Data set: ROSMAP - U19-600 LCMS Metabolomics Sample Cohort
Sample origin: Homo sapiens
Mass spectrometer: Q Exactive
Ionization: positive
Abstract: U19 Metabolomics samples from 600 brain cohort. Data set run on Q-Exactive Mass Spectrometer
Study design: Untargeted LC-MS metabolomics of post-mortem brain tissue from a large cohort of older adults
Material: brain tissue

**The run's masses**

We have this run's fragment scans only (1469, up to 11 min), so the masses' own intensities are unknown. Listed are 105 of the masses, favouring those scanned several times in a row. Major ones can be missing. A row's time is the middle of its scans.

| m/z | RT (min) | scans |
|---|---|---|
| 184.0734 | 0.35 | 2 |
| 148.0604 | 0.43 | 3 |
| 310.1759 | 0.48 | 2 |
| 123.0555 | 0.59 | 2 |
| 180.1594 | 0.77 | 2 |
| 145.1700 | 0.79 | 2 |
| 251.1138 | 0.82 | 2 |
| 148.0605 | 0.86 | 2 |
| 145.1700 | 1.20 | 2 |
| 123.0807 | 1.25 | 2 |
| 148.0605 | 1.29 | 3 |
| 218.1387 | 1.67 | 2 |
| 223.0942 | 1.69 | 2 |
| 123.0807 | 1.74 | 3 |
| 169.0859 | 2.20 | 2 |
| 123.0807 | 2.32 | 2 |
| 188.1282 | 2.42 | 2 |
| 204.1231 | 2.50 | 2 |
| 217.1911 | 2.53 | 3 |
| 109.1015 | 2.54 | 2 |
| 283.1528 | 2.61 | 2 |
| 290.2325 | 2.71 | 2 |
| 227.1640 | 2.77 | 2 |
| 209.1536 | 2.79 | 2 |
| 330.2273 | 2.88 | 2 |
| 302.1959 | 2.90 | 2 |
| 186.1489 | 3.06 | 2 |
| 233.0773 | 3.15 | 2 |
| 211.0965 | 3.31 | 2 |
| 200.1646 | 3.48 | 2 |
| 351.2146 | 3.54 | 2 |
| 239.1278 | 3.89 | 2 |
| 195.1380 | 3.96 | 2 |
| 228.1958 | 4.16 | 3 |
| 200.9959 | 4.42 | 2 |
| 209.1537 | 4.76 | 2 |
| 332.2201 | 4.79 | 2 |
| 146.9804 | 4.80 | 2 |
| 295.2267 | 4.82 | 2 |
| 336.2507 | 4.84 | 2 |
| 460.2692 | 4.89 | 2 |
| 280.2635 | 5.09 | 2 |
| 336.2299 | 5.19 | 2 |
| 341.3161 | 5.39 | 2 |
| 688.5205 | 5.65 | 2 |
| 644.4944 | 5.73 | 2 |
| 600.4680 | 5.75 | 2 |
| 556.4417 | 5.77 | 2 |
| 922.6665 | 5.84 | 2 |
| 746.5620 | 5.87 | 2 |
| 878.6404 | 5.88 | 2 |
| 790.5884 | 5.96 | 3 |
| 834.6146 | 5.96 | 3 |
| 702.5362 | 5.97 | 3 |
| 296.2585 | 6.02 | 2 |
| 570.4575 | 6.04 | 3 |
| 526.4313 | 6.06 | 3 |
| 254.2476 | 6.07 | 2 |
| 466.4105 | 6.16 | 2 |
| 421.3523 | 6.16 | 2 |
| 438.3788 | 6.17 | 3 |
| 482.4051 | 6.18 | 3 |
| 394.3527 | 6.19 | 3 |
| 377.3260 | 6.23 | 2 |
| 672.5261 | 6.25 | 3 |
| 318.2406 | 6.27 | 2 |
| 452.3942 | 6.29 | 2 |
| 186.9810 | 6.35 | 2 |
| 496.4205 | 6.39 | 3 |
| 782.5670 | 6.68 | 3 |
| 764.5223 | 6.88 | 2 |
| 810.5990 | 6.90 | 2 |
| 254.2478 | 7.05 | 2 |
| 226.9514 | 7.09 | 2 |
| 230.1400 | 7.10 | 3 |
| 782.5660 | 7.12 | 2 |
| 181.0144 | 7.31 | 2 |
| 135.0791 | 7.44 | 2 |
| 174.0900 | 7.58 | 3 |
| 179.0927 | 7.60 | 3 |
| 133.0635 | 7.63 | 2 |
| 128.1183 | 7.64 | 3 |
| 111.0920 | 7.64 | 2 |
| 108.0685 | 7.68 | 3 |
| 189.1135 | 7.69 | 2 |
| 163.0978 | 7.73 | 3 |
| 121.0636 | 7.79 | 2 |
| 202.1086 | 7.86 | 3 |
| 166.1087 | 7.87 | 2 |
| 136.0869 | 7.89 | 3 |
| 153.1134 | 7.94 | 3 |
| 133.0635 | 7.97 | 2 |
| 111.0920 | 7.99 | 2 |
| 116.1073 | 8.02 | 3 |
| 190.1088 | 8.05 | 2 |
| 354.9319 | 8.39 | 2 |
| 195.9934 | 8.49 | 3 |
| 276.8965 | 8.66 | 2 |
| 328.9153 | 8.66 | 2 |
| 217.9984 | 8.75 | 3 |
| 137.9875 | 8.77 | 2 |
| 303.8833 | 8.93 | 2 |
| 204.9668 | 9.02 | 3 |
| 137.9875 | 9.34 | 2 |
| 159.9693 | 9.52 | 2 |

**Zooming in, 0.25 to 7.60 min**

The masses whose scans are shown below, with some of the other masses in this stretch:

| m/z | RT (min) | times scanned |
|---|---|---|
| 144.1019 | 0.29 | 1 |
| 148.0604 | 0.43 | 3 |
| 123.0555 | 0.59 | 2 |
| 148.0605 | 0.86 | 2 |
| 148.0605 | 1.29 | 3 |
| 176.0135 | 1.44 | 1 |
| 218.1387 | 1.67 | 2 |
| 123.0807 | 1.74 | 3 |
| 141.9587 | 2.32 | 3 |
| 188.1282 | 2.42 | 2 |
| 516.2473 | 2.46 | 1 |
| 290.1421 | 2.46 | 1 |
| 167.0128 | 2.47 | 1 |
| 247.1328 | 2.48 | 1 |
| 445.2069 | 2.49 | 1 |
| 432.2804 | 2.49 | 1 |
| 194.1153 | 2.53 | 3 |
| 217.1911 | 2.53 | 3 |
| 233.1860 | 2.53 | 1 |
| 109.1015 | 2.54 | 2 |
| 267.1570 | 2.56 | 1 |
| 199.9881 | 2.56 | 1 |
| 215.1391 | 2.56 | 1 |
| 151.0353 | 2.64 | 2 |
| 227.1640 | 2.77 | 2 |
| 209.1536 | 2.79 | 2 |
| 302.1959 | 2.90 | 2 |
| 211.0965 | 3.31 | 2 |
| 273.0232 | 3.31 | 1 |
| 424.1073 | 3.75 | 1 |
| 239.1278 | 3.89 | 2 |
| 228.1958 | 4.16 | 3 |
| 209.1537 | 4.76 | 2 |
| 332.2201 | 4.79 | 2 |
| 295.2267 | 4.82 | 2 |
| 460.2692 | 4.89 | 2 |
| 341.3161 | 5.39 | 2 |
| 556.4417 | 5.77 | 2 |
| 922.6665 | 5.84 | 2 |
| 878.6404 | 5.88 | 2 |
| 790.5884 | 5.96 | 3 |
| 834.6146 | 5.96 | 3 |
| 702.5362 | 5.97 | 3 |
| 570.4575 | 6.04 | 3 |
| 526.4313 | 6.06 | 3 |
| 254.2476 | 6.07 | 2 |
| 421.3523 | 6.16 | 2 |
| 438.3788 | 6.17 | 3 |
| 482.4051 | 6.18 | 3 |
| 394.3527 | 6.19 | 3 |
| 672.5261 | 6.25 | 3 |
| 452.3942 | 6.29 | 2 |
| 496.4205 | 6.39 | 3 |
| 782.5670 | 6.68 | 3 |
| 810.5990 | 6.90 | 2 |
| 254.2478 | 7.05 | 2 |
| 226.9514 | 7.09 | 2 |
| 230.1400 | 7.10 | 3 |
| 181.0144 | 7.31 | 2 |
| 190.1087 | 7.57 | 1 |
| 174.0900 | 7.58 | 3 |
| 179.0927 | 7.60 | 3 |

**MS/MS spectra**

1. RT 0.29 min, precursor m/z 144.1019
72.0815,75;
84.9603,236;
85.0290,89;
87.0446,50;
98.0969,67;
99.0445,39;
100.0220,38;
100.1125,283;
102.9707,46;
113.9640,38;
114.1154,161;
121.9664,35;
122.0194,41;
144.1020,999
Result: Tentative composition C7H14NO2+.
Assigned peaks:
- 72.0815 C4H10N+ (C3H4O2 lost)
- 85.0290 C4H5O2+ (C3H9N lost)
- 87.0446 C4H7O2+ (C3H7N lost)
- 98.0969 C6H12N+ (CH2O2 lost)
- 99.0445 C5H7O2+ (C2H7N lost)
- 100.1125 C6H14N+ (CO2 lost)
- 144.1020 precursor

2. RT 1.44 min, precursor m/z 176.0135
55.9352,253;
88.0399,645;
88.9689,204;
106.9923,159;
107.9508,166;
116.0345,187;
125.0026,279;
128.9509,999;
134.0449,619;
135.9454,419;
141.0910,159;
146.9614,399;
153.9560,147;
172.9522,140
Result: Reads as inorganic or metal-containing ion.

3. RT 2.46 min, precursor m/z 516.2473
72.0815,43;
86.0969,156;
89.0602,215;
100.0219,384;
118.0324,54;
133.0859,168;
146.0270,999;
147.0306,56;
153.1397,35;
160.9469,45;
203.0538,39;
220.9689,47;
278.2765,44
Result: Fragments with one fitting formula: 133.0859 C6H13O3+, 89.0602 C4H9O2+, 86.0969 C5H12N+. Often a marker: 133.0859 (polyethylene glycol unit), 89.0602 (polyethylene glycol unit), 86.0969 (leucine or isoleucine immonium); isomers are possible. Formula: undetermined. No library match.

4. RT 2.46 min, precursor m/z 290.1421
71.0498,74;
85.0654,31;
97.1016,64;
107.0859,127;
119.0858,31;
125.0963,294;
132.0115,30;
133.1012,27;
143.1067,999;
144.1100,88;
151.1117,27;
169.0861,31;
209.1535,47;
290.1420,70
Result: Tentative formulas, best first: C13H24NO4S+, score 0.83. Top candidate: [M+H]+ of C13H23NO4S. Under C13H24NO4S+: peaks explained: 209.1535 C13H21O2+, 143.1067 C8H15O2+, 125.0963 C8H13O+, 107.0859 C8H11+, 97.1016 C7H13+, 71.0498 C4H7O+. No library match.

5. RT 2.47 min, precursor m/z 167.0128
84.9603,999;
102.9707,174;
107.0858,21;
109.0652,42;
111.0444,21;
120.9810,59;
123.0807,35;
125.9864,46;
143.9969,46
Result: Reads as inorganic or metal-containing ion.

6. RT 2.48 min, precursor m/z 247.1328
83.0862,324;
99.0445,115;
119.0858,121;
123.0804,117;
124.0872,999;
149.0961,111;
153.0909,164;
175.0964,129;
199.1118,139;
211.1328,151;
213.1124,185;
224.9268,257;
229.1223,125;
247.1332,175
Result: Tentative composition C15H19O3+.

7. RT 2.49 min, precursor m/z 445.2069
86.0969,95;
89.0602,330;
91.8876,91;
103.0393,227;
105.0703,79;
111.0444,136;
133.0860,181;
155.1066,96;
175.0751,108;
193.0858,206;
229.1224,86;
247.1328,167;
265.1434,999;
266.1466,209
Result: Likely dihydrophaseic acid 4-O-glucoside, CC(C=CC1(O)C2(C)COC1(C)CC(OC1OC(CO)C(O)C(O)C1O)C2)=CC(=O)O or a close isomer (C21H32O10, [M+H]+). Class: Prenol lipids.
Assigned peaks:
- 89.0602 C4H9O2+
- 103.0393 C4H7O3+
- 105.0703 C8H9+
- 111.0444 C6H7O2+
- 133.0860 C6H13O3+
- 155.1066 C9H15O2+
- 175.0751 C11H11O2+
- 193.0858 C11H13O3+
- 229.1224 C15H17O2+
- 247.1328 C15H19O3+
- 265.1434 C15H21O4+

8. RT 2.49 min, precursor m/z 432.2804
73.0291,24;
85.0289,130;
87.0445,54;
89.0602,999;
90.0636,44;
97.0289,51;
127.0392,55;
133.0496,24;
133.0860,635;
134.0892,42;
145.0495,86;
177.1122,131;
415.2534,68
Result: Likely Nonaethylene glycol, OCCOCCOCCOCCOCCOCCOCCOCCOCCO (C18H38O10, [M+NH4]+). Class: Organooxygen compounds.
Assigned peaks:
- 85.0289 C4H5O2+
- 87.0445 C4H7O2+
- 89.0602 C4H9O2+ from *CCOCCO
- 97.0289 C5H5O2+
- 127.0392 C6H7O3+
- 133.0860 C6H13O3+ from *CCOCCOCCO
- 145.0495 C6H9O4+
- 177.1122 C8H17O4+ from *CCOCCOCCOCCO
Possible structures for C18H38O10 [M+NH4]+ (probability):
- Nonaethylene glycol, OCCOCCOCCOCCOCCOCCOCCOCCOCCO, p=0.85
- other, p=0.15

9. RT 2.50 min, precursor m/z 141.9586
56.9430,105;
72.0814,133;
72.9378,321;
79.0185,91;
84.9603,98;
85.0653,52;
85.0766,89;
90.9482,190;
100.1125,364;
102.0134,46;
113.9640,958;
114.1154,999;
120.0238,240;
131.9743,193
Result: Reads as inorganic or metal-containing ion.

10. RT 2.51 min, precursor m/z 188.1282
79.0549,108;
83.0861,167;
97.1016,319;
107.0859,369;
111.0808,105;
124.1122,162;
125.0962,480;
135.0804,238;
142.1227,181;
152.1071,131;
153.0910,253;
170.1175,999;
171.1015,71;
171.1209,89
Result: [M+H]+ of C9H17NO3; best candidate, uncertain: 9-amino-9-oxononanoic acid, NC(=O)CCCCCCCC(=O)O. Class: Fatty Acyls.
Assigned peaks:
- 79.0549 C6H7+
- 83.0861 C6H11+
- 97.1016 C7H13+ (C2H5NO3 lost)
- 107.0859 C8H11+
- 111.0808 C7H11O+ (C2H7NO2 lost)
- 124.1122 C8H14N+ (CH2O2 + H2O lost)
- 125.0962 C8H13O+ (CH5NO2 lost)
- 135.0804 C9H11O+ (2 H2O + NH3 lost)
- 142.1227 C8H16NO+ (CH2O2 lost)
- 152.1071 C9H14NO+ (2 H2O lost)
- 153.0910 C9H13O2+ (H2O + NH3 lost)
- 170.1175 C9H16NO2+ (H2O lost)
- 171.1015 C9H15O3+ (NH3 lost)
Possible structures for C9H17NO3 [M+H]+ (probability):
- 9-amino-9-oxononanoic acid, NC(=O)CCCCCCCC(=O)O, p=0.52
- 8-amino-7-oxononanoic acid, CC(N)C(=O)CCCCCC(=O)O, p=0.07
- 8-amino-2-methyl-8-oxooctanoic acid, CC(CCCCCC(N)=O)C(=O)O, p=0.05
- other, p=0.36

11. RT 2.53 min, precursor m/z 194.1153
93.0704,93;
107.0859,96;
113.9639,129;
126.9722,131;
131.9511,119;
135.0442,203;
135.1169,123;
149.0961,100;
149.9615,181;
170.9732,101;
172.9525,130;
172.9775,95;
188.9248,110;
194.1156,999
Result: Formula: undetermined. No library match.

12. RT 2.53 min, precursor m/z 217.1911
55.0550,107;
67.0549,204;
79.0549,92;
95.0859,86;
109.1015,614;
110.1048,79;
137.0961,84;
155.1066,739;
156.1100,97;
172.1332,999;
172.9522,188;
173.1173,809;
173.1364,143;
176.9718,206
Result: Tentative composition C11H25N2O2+. This ion alone may not settle the call. Much of the strong signal is not assigned to this ion.

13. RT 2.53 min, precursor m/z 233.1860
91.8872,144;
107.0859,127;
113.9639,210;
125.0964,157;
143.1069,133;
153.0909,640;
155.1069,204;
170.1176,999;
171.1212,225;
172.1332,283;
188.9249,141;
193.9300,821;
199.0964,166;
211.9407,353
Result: Tentative composition C11H25N2O3+. This ion alone may not settle the call. Much of the strong signal is not assigned to this ion.

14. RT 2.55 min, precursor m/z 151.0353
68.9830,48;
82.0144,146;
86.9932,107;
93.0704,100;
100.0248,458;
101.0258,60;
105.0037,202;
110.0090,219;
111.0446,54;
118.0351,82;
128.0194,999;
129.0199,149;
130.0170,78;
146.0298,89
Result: Reads as magnesium adduct ion (MgC5H7N2O2+).

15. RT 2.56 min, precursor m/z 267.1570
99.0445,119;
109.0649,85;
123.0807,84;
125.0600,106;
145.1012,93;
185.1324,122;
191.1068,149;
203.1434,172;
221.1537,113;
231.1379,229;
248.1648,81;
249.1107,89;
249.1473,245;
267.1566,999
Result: Likely formula C13H24O4 ([M+Na]+, ion C13H24NaO4+). A better scan would help confirm this.
Assigned peaks:
- 99.0445 C5H7O2+
- 109.0649 C7H9O+
- 123.0807 C8H11O+
- 125.0600 C7H9O2+
- 145.1012 C11H13+
- 249.1473 C13H22NaO3+ (H2O lost)
- 267.1566 precursor

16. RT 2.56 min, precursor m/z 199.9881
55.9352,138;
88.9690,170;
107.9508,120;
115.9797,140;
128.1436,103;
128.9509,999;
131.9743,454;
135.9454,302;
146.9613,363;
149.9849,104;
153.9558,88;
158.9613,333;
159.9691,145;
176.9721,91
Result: Reads as inorganic or metal-containing ion.

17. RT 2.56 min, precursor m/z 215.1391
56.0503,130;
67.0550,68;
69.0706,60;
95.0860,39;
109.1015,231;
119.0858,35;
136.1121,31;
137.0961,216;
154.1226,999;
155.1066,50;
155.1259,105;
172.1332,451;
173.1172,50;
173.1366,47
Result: Likely Dethiobiotin, CC1NC(=O)NC1CCCCCC(=O)O (C10H18N2O3, [M+H]+).
Assigned peaks:
- 56.0503 C3H6N+
- 67.0550 C5H7+
- 69.0706 C5H9+
- 109.1015 C8H13+
- 137.0961 C9H13O+ (CH6N2O2 lost)
- 154.1226 C9H16NO+ (CH3NO2 lost)
- 155.1066 C9H15O2+ (CH4N2O lost)
- 172.1332 C9H18NO2+ (HNCO lost)
- 173.1172 C9H17O3+ (CH2N2 lost)
Possible structures for C10H18N2O3 [M+H]+ (probability):
- Dethiobiotin, CC1NC(=O)NC1CCCCCC(=O)O, p=0.78
- other, p=0.22

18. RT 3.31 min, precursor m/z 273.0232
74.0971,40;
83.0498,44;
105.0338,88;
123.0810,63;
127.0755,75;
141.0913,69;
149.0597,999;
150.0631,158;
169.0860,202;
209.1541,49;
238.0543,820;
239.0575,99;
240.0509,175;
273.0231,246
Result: Formula: undetermined. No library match.

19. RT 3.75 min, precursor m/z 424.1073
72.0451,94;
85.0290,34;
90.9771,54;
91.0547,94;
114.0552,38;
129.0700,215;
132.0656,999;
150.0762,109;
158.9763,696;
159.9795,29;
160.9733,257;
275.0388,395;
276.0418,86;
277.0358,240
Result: Fragments with one fitting formula: 150.0762 C5H12NO4+, 132.0656 C5H10NO3+, 129.0700 C10H9+, 91.0547 C7H7+. Formula: undetermined. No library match.

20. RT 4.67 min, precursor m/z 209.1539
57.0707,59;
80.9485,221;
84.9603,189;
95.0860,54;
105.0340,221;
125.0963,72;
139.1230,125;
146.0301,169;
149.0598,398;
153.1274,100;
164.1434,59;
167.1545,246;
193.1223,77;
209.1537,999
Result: Tentative composition C13H21O2+.

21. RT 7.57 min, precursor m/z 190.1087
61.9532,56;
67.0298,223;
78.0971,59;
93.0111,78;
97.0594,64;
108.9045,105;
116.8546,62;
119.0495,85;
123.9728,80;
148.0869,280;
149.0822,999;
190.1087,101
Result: Composition C9H12N5+; not identified further. A better scan would help confirm this.
Assigned peaks:
- 67.0298 C3H3N2+
- 148.0869 C8H10N3+ (CH2N2 lost)
- 149.0822 C7H9N4+ (C2H3N lost)
- 190.1087 precursor

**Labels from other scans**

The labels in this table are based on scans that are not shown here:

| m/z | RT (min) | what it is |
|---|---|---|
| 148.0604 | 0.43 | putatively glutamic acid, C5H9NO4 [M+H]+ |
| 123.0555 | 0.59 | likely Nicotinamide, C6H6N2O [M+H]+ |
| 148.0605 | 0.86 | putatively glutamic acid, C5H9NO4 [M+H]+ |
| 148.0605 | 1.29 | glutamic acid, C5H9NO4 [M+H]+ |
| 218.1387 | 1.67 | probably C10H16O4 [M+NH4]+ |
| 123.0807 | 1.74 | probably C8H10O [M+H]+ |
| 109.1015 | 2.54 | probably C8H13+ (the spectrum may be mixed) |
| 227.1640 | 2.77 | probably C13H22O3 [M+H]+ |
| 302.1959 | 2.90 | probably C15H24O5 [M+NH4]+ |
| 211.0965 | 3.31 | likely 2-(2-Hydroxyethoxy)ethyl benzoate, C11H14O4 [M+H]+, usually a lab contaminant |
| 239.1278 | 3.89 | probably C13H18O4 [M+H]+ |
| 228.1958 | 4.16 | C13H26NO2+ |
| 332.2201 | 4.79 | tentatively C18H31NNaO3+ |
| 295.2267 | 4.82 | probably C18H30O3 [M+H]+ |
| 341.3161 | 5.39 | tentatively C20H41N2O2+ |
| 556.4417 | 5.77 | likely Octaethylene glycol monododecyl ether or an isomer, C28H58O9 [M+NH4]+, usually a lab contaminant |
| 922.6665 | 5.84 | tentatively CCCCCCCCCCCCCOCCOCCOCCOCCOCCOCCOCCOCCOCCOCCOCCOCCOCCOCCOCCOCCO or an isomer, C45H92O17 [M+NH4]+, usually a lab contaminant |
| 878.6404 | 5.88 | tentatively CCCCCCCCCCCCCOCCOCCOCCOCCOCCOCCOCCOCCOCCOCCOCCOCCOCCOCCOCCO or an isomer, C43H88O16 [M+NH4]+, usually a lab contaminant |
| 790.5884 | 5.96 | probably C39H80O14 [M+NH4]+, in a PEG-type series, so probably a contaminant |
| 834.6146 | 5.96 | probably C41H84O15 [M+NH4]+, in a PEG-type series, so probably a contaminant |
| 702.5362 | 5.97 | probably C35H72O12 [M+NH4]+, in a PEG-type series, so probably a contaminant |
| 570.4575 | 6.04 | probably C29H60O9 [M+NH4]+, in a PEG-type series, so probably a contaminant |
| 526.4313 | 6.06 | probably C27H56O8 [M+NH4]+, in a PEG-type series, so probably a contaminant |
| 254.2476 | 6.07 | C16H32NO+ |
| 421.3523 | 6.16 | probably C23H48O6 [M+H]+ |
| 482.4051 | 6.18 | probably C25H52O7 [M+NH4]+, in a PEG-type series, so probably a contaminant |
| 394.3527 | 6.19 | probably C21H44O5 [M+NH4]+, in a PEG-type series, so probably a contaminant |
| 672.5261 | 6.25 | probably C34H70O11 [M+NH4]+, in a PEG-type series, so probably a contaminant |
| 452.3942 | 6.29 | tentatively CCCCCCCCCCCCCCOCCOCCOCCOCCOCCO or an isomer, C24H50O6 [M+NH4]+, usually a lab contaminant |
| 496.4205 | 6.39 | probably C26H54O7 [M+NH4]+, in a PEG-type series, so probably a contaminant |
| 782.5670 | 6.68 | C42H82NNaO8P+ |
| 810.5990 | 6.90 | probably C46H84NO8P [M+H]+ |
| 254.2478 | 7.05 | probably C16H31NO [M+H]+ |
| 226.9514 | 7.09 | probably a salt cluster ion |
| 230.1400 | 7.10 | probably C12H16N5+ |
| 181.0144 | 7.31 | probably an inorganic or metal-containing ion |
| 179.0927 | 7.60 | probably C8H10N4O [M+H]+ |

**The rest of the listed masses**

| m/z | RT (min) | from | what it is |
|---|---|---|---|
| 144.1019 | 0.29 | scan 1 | tentatively C7H14NO2+ |
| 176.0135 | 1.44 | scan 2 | probably an inorganic or metal-containing ion |
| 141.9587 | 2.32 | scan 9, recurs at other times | probably an inorganic or metal-containing ion (perhaps background, or a peak's tail) |
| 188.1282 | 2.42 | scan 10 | tentatively 9-amino-9-oxononanoic acid, C9H17NO3 [M+H]+ |
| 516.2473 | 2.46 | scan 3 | unknown |
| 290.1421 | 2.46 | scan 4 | unknown |
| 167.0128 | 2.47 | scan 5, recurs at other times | probably an inorganic or metal-containing ion (perhaps background, or a peak's tail) |
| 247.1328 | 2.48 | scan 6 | tentatively C15H19O3+ |
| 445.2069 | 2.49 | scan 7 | likely dihydrophaseic acid 4-O-glucoside or an isomer, C21H32O10 [M+H]+ |
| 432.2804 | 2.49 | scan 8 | likely Nonaethylene glycol, C18H38O10 [M+NH4]+, usually a lab contaminant |
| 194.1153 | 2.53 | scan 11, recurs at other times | unknown (perhaps background, or a peak's tail) |
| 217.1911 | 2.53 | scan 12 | tentatively C11H25N2O2+ (the spectrum may be mixed) |
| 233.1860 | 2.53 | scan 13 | tentatively C11H25N2O3+ (the spectrum may be mixed) |
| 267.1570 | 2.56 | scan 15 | probably C13H24O4 [M+Na]+ |
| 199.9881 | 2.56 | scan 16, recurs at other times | probably an inorganic or metal-containing ion (perhaps background, or a peak's tail) |
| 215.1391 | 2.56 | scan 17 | likely Dethiobiotin, C10H18N2O3 [M+H]+ |
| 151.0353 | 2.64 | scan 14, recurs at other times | probably a magnesium adduct ion (perhaps background, or a peak's tail) |
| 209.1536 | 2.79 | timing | probably [M+H-H2O]+ of the molecule that gives 227.1640 (C13H22O3) |
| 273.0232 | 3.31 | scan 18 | unknown |
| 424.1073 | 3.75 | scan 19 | unknown |
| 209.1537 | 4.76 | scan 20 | tentatively C13H21O2+ |
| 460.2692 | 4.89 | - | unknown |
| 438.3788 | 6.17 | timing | probably [M+NH4]+ of the molecule that gives 421.3523 (C23H48O6) |
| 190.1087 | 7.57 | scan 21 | probably C9H12N5+ |
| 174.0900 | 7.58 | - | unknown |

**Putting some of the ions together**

- At 2.77 min, 2 masses probably come from one molecule, C13H22O3: 227.1640 [M+H]+ and 209.1536 [M+H-H2O]+.
- At 6.16 min, 2 masses probably come from one molecule, C23H48O6: 421.3523 [M+H]+ and 438.3788 [M+NH4]+.